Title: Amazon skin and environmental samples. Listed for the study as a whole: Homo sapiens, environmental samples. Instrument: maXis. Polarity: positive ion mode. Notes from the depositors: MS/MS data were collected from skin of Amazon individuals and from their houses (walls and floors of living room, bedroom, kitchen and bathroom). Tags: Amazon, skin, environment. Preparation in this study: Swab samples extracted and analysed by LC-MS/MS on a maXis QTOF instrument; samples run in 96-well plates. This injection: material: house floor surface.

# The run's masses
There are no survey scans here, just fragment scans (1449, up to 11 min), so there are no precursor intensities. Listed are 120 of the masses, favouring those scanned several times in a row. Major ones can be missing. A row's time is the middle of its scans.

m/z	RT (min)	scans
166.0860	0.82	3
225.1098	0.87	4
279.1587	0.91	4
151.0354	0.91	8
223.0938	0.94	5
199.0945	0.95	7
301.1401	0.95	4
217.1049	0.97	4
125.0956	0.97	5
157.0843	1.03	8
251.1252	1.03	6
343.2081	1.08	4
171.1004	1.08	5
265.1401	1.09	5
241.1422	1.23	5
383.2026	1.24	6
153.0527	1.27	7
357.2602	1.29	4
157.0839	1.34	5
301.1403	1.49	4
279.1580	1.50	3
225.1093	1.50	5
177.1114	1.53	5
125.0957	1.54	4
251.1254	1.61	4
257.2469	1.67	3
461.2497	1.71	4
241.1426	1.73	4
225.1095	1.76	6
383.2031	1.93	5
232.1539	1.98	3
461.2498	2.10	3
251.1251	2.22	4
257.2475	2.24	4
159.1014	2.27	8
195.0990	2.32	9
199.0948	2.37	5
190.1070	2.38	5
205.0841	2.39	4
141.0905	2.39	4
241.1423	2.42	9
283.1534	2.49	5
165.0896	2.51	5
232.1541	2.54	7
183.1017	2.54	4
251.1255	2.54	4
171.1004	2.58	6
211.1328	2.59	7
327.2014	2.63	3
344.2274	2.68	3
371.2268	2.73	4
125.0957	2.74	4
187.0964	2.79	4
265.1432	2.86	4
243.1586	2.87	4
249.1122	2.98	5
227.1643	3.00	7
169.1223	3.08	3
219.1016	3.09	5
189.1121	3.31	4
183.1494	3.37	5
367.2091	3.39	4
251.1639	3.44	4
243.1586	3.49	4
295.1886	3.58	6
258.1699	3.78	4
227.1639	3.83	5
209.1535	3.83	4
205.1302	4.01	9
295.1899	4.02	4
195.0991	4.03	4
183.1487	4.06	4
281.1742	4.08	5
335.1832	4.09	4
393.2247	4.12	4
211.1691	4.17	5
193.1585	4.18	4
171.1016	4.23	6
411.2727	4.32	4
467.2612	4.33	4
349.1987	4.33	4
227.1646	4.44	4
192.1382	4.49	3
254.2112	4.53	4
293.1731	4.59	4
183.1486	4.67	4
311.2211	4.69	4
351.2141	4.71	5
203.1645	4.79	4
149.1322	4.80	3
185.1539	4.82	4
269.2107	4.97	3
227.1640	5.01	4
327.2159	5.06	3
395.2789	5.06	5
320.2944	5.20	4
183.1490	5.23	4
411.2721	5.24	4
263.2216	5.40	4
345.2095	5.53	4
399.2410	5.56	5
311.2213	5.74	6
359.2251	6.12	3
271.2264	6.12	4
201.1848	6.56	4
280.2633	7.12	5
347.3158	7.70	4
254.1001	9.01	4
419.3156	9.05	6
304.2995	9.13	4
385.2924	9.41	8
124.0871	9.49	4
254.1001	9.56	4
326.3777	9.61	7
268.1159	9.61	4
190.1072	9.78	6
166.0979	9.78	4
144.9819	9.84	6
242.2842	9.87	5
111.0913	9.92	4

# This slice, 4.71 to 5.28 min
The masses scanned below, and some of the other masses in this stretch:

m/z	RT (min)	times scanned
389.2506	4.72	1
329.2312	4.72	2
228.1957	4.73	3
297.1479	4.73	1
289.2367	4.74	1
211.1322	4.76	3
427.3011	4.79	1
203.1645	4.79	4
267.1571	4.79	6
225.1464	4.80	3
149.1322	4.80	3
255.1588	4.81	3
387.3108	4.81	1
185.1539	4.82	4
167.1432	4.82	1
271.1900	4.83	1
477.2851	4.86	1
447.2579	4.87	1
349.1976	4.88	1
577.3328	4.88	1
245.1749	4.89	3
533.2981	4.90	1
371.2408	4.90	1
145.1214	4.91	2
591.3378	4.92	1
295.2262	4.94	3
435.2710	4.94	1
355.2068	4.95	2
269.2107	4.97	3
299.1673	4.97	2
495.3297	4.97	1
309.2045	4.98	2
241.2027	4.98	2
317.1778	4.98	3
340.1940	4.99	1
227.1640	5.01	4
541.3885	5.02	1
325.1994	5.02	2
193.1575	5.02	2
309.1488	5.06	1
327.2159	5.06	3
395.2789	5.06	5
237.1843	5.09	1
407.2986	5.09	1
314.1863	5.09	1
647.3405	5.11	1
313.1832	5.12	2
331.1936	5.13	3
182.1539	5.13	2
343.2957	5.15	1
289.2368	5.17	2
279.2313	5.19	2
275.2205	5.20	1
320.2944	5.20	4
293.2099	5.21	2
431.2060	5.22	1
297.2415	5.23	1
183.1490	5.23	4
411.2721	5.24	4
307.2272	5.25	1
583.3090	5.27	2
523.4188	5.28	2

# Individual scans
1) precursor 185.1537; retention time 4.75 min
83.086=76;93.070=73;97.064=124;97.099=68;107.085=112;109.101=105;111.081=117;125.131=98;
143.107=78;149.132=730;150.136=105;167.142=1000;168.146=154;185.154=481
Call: delta-Undecalactone, CCCCCCC1CCCC(=O)O1 or a close isomer (C11H20O2, [M+H]+). (p = 0.90). Class: Lactones.
Chance of each structure for C11H20O2 [M+H]+:
delta-Undecalactone, CCCCCCC1CCCC(=O)O1: 0.20
CCCCCCC1(C)CCC(=O)O1: 0.07
not listed: 0.73
Peak assignments:
83.086 C6H11+ (C5H10O2 lost)
93.070 C7H9+
97.064 C6H9O+ (C5H12O lost)
107.085 C8H11+
109.101 C8H13+ (C3H8O2 lost)
111.081 C7H11O+ (C4H10O lost)
143.107 C8H15O2+ (C3H6 lost)
149.132 C11H17+ (2 H2O lost)
167.142 C11H19O+ (H2O lost)
185.154 C11H21O2+ precursor

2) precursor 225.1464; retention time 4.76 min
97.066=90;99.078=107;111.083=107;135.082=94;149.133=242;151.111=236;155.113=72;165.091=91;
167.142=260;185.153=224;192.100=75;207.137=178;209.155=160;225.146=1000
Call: Ion formula C11H22NaO3+; adduct and structure open. This ion alone may not settle the call.

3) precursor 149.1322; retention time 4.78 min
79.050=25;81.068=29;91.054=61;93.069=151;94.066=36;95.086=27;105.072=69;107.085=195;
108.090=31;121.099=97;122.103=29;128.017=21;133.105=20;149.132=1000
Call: Ion formula C11H17+; adduct and structure open. A better scan would help confirm this.

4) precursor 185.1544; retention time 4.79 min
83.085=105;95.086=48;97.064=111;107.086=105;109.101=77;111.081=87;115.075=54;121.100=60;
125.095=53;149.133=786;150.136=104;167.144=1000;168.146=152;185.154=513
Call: Ion formula C11H21O2+; adduct and structure open. (p = 1.00). Class: Lactones.
Peak assignments:
83.085 C6H11+ (C5H10O2 lost)
95.086 C7H11+ (C4H10O2 lost)
97.064 C6H9O+ (C5H12O lost)
107.086 C8H11+
109.101 C8H13+ (C3H8O2 lost)
111.081 C7H11O+ (C4H10O lost)
115.075 C6H11O2+ (C5H10 lost)
121.100 C9H13+
125.095 C8H13O+ (C3H8O lost)
149.133 C11H17+ (2 H2O lost)
167.144 C11H19O+ (H2O lost)
185.154 C11H21O2+ precursor

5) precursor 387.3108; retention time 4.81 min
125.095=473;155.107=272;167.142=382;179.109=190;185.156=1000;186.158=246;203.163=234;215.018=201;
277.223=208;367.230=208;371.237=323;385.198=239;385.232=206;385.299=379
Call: Tentative composition C22H43O5+. Some main peaks are unassigned, so the spectrum may be mixed.

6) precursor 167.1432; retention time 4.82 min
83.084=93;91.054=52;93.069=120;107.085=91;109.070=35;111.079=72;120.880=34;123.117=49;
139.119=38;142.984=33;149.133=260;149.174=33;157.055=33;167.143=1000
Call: Comes out with scan 1, and together they fit one molecule, C11H20O2, as [M+H]+ there and [M+H-H2O]+ here. The ion is then C11H19O+.
Peak assignments:
91.054 C7H7+
93.069 C7H9+ (C4H10O lost)
107.085 C8H11+ (C3H8O lost)
123.117 C9H15+ (C2H4O lost)
149.133 C11H17+ (H2O lost)
167.143 C11H19O+ precursor

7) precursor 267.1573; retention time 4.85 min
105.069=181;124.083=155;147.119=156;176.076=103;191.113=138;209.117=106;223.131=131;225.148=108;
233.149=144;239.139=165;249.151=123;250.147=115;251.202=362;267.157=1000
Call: Tentative composition C13H24NaO4+. A better scan would help confirm this.

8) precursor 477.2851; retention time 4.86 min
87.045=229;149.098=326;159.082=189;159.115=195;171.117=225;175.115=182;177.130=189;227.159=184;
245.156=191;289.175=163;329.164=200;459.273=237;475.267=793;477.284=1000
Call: Mass differences fit H2O to 459.273. Fragments with one fitting formula: 171.117 C13H15+. No confident formula. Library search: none.

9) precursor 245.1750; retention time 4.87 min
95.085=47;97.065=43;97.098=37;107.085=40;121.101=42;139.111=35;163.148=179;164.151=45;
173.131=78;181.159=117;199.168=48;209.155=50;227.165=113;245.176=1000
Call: Ion C13H25O4+, likely [M+H]+ of C13H24O4; structure open. (p = 0.95). Class: Fatty Acyls.
Chance of each structure for C13H24O4 [M+H]+:
Brassylic acid, O=C(O)CCCCCCCCCCCC(=O)O: 0.36
not listed: 0.64
Peak assignments:
95.085 C7H11+ (C6H14O4 lost)
97.065 C6H9O+ (C7H16O3 lost)
107.085 C8H11+
121.101 C9H13+
139.111 C9H15O+ (C4H10O3 lost)
163.148 C12H19+
181.159 C12H21O+ (CH2O2 + H2O lost)
199.168 C12H23O2+ (CH2O2 lost)
227.165 C13H23O3+ (H2O lost)
245.176 C13H25O4+ precursor

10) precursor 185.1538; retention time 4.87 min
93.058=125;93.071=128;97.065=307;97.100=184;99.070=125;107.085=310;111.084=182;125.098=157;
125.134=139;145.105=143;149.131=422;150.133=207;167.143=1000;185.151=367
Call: Ion formula C11H21O2+; adduct and structure open.

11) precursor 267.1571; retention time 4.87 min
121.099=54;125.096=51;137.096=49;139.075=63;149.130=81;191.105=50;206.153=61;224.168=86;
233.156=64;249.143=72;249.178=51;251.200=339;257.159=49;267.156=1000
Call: Tentative composition C13H24NaO4+. A better scan would help confirm this.

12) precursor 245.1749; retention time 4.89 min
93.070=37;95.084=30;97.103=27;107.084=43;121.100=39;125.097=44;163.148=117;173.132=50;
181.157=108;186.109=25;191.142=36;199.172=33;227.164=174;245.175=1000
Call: Ion C13H25O4+, likely [M+H]+ of C13H24O4; structure open. (p = 0.94). Class: Fatty Acyls.
Chance of each structure for C13H24O4 [M+H]+:
Brassylic acid, O=C(O)CCCCCCCCCCCC(=O)O: 0.36
not listed: 0.64
Peak assignments:
93.070 C7H9+
121.100 C9H13+
125.097 C8H13O+ (C5H12O3 lost)
163.148 C12H19+
173.132 C13H17+
191.142 C13H19O+ (3 H2O lost)
227.164 C13H23O3+ (H2O lost)
245.175 C13H25O4+ precursor

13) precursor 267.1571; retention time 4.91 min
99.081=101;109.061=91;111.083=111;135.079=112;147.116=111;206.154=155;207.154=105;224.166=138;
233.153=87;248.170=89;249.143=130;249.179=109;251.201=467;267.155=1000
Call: Ion formula C13H24NaO4+; adduct and structure open. This ion alone may not settle the call.

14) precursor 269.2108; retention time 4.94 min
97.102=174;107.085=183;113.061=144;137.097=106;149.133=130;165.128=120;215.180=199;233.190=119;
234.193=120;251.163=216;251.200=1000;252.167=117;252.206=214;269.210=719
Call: Ion formula C16H29O3+; adduct and structure open. (p = 0.97).
Peak assignments:
97.102 C7H13+ (C9H16O3 lost)
107.085 C8H11+ (C8H18O3 lost)
137.097 C9H13O+ (C7H16O2 lost)
149.133 C11H17+ (C5H12O3 lost)
165.128 C11H17O+ (C5H12O2 lost)
215.180 C16H23+ (3 H2O lost)
233.190 C16H25O+ (2 H2O lost)
251.200 C16H27O2+ (H2O lost)
269.210 C16H29O3+ precursor

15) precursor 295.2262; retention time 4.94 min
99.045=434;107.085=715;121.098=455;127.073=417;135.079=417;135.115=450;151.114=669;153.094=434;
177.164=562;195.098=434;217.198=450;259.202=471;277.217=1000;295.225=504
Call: Tentative composition C18H31O3+. Some main peaks are unassigned, so the spectrum may be mixed.

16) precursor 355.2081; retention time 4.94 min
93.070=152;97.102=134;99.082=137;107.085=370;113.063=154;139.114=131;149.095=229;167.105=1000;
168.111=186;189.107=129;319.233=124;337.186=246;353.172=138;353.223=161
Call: Mass differences fit HCl to 319.233. Fragments with one fitting formula: 107.085 C8H11+, 97.102 C7H13+, 93.070 C7H9+. No confident formula. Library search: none.

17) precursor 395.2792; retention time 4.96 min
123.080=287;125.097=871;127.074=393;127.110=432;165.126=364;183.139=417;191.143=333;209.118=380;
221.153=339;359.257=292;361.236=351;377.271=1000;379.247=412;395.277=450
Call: Tentative composition C23H39O5+.

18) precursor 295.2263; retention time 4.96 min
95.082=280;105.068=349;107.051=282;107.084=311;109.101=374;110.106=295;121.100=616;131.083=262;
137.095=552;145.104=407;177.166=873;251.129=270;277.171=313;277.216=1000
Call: Ion formula C18H31O3+; adduct and structure open. Some main peaks are unassigned, so the spectrum may be mixed.

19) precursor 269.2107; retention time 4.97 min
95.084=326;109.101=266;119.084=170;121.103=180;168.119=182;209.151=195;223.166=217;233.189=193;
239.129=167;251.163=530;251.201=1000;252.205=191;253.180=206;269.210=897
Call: Tentative composition C16H29O3+. Some main peaks are unassigned, so the spectrum may be mixed.

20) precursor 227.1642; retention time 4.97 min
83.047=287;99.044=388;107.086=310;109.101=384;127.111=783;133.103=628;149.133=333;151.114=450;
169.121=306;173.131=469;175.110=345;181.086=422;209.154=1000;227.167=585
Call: Mass differences fit H2O to 209.154. Fragments with one fitting formula: 149.133 C11H17+, 109.101 C8H13+, 107.086 C8H11+. No confident formula. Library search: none.

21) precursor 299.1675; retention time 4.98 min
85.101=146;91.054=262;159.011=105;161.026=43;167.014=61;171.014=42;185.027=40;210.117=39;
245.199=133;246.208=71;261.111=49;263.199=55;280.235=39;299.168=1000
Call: Fragments with one fitting formula: 91.054 C7H7+, 85.101 C6H13+. Commonly read as 91.054 (benzyl or tropylium), though other structures fit. No confident formula. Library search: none.

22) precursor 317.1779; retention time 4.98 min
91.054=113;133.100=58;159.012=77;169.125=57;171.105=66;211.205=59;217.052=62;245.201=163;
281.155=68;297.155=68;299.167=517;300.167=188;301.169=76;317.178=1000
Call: Mass differences fit H2O to 299.167, 2 H2O to 281.155. Fragments with one fitting formula: 91.054 C7H7+. Commonly read as 91.054 (benzyl or tropylium), though other structures fit. No confident formula. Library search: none.

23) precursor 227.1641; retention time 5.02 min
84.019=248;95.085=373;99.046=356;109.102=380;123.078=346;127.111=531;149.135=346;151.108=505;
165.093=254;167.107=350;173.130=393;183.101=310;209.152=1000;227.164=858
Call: Ion formula C13H23O3+; adduct and structure open. Some main peaks are unassigned, so the spectrum may be mixed.

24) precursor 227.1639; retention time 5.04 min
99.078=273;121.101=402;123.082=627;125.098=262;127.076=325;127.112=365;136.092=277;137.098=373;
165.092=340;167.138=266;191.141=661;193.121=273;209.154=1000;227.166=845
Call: Ion formula C13H23O3+; adduct and structure open. A better scan would help confirm this. Some main peaks are unassigned, so the spectrum may be mixed.

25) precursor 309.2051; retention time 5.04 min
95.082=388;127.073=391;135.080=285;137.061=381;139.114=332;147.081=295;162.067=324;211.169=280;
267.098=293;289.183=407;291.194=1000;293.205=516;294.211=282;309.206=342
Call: Ion formula C18H29O4+; adduct and structure open. A better scan would help confirm this.

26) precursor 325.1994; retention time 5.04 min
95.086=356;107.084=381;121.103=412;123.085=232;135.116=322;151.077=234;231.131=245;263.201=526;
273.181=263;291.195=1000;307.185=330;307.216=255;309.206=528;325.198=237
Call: Tentative composition C18H29O5+. A better scan would help confirm this.

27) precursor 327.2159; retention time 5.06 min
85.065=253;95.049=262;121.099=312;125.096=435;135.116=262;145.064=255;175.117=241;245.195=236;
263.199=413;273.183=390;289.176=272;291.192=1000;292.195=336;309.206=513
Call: Tentative composition C18H31O5+. A better scan would help confirm this.

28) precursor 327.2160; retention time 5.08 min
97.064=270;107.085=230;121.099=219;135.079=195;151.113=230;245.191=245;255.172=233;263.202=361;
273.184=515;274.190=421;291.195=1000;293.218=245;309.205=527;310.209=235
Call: Ion C18H31O5+, likely [M+H]+ of C18H30O5; structure open.

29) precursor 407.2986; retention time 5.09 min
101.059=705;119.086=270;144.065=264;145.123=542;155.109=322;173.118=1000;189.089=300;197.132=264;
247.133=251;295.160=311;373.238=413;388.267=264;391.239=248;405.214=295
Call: Fragments with one fitting formula: 145.123 C8H17O2+, 144.065 C6H10NO3+, 119.086 C9H11+. No confident formula. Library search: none.

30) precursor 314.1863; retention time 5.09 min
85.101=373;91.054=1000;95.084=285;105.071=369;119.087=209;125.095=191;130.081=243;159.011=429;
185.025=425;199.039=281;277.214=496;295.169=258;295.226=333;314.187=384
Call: Tentative composition C18H24N3O2+.

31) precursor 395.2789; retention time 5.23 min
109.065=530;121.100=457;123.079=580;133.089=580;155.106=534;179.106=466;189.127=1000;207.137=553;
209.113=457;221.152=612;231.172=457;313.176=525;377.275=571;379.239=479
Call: Tentative composition C23H39O5+. Some main peaks are unassigned, so the spectrum may be mixed.

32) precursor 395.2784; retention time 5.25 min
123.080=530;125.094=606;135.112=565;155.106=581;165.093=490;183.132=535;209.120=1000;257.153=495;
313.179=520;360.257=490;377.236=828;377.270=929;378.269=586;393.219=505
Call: Tentative composition C23H39O5+. A better scan would help confirm this. Some main peaks are unassigned, so the spectrum may be mixed.

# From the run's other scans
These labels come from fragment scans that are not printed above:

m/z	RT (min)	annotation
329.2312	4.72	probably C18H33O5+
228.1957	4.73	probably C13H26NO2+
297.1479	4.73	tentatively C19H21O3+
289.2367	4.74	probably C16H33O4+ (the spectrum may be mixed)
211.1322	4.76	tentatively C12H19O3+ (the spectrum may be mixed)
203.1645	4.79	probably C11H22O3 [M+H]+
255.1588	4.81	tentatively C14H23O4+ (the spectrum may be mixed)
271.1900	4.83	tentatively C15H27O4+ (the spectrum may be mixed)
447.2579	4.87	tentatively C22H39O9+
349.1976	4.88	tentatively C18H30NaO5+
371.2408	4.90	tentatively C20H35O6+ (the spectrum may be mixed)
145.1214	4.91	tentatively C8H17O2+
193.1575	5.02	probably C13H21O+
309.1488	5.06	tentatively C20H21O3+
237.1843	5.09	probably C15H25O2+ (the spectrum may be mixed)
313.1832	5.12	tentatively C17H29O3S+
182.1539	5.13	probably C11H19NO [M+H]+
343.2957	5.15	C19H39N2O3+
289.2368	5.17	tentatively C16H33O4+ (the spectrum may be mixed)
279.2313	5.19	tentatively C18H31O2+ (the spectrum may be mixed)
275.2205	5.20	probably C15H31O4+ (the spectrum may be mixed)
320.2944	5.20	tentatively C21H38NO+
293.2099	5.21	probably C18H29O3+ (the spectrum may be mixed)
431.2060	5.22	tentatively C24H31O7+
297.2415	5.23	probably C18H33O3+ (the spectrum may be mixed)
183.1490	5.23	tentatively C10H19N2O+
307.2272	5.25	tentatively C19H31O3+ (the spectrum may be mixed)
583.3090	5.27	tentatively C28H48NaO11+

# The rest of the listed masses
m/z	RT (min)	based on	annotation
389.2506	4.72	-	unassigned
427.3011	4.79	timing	probably [2M+Na]+ of the molecule that gives 203.1645 (C11H22O3)
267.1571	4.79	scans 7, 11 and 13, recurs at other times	tentatively C13H24NaO4+ (perhaps background, or a peak's tail)
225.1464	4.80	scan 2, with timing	probably [M+Na]+ of the molecule that gives 203.1645 (C11H22O3)
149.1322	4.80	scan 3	probably C11H17+
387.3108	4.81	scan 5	tentatively C22H43O5+ (the spectrum may be mixed)
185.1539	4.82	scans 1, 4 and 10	delta-Undecalactone or an isomer, C11H20O2 [M+H]+
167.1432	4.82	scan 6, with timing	probably [M+H-H2O]+ of the molecule that gives 185.1539 (delta-Undecalactone or an isomer)
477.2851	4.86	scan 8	unassigned
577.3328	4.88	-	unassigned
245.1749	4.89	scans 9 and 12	probably C13H24O4 [M+H]+
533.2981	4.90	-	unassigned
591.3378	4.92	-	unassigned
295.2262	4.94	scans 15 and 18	tentatively C18H31O3+ (the spectrum may be mixed)
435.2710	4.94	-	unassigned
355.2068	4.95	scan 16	unassigned
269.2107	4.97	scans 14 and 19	C16H29O3+
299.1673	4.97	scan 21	unassigned
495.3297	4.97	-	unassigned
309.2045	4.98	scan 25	probably C18H29O4+
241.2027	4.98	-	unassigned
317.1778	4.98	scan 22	unassigned
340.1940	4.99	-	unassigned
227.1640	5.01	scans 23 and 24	probably C13H23O3+ (the spectrum may be mixed)
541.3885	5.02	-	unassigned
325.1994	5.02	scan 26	tentatively C18H29O5+
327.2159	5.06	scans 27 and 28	probably C18H30O5 [M+H]+
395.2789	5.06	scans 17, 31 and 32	tentatively C23H39O5+
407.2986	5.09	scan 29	unassigned
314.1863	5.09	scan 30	tentatively C18H24N3O2+
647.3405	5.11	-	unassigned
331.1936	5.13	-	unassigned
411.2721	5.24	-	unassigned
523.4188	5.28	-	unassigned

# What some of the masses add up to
- At 4.79 min, 3 masses probably come from one molecule, C11H22O3: 203.1645 [M+H]+, 225.1464 [M+Na]+ and 427.3011 [2M+Na]+.
- At 4.82 min, 2 masses probably come from one molecule, delta-Undecalactone or an isomer (C11H20O2): 185.1539 [M+H]+ and 167.1432 [M+H-H2O]+.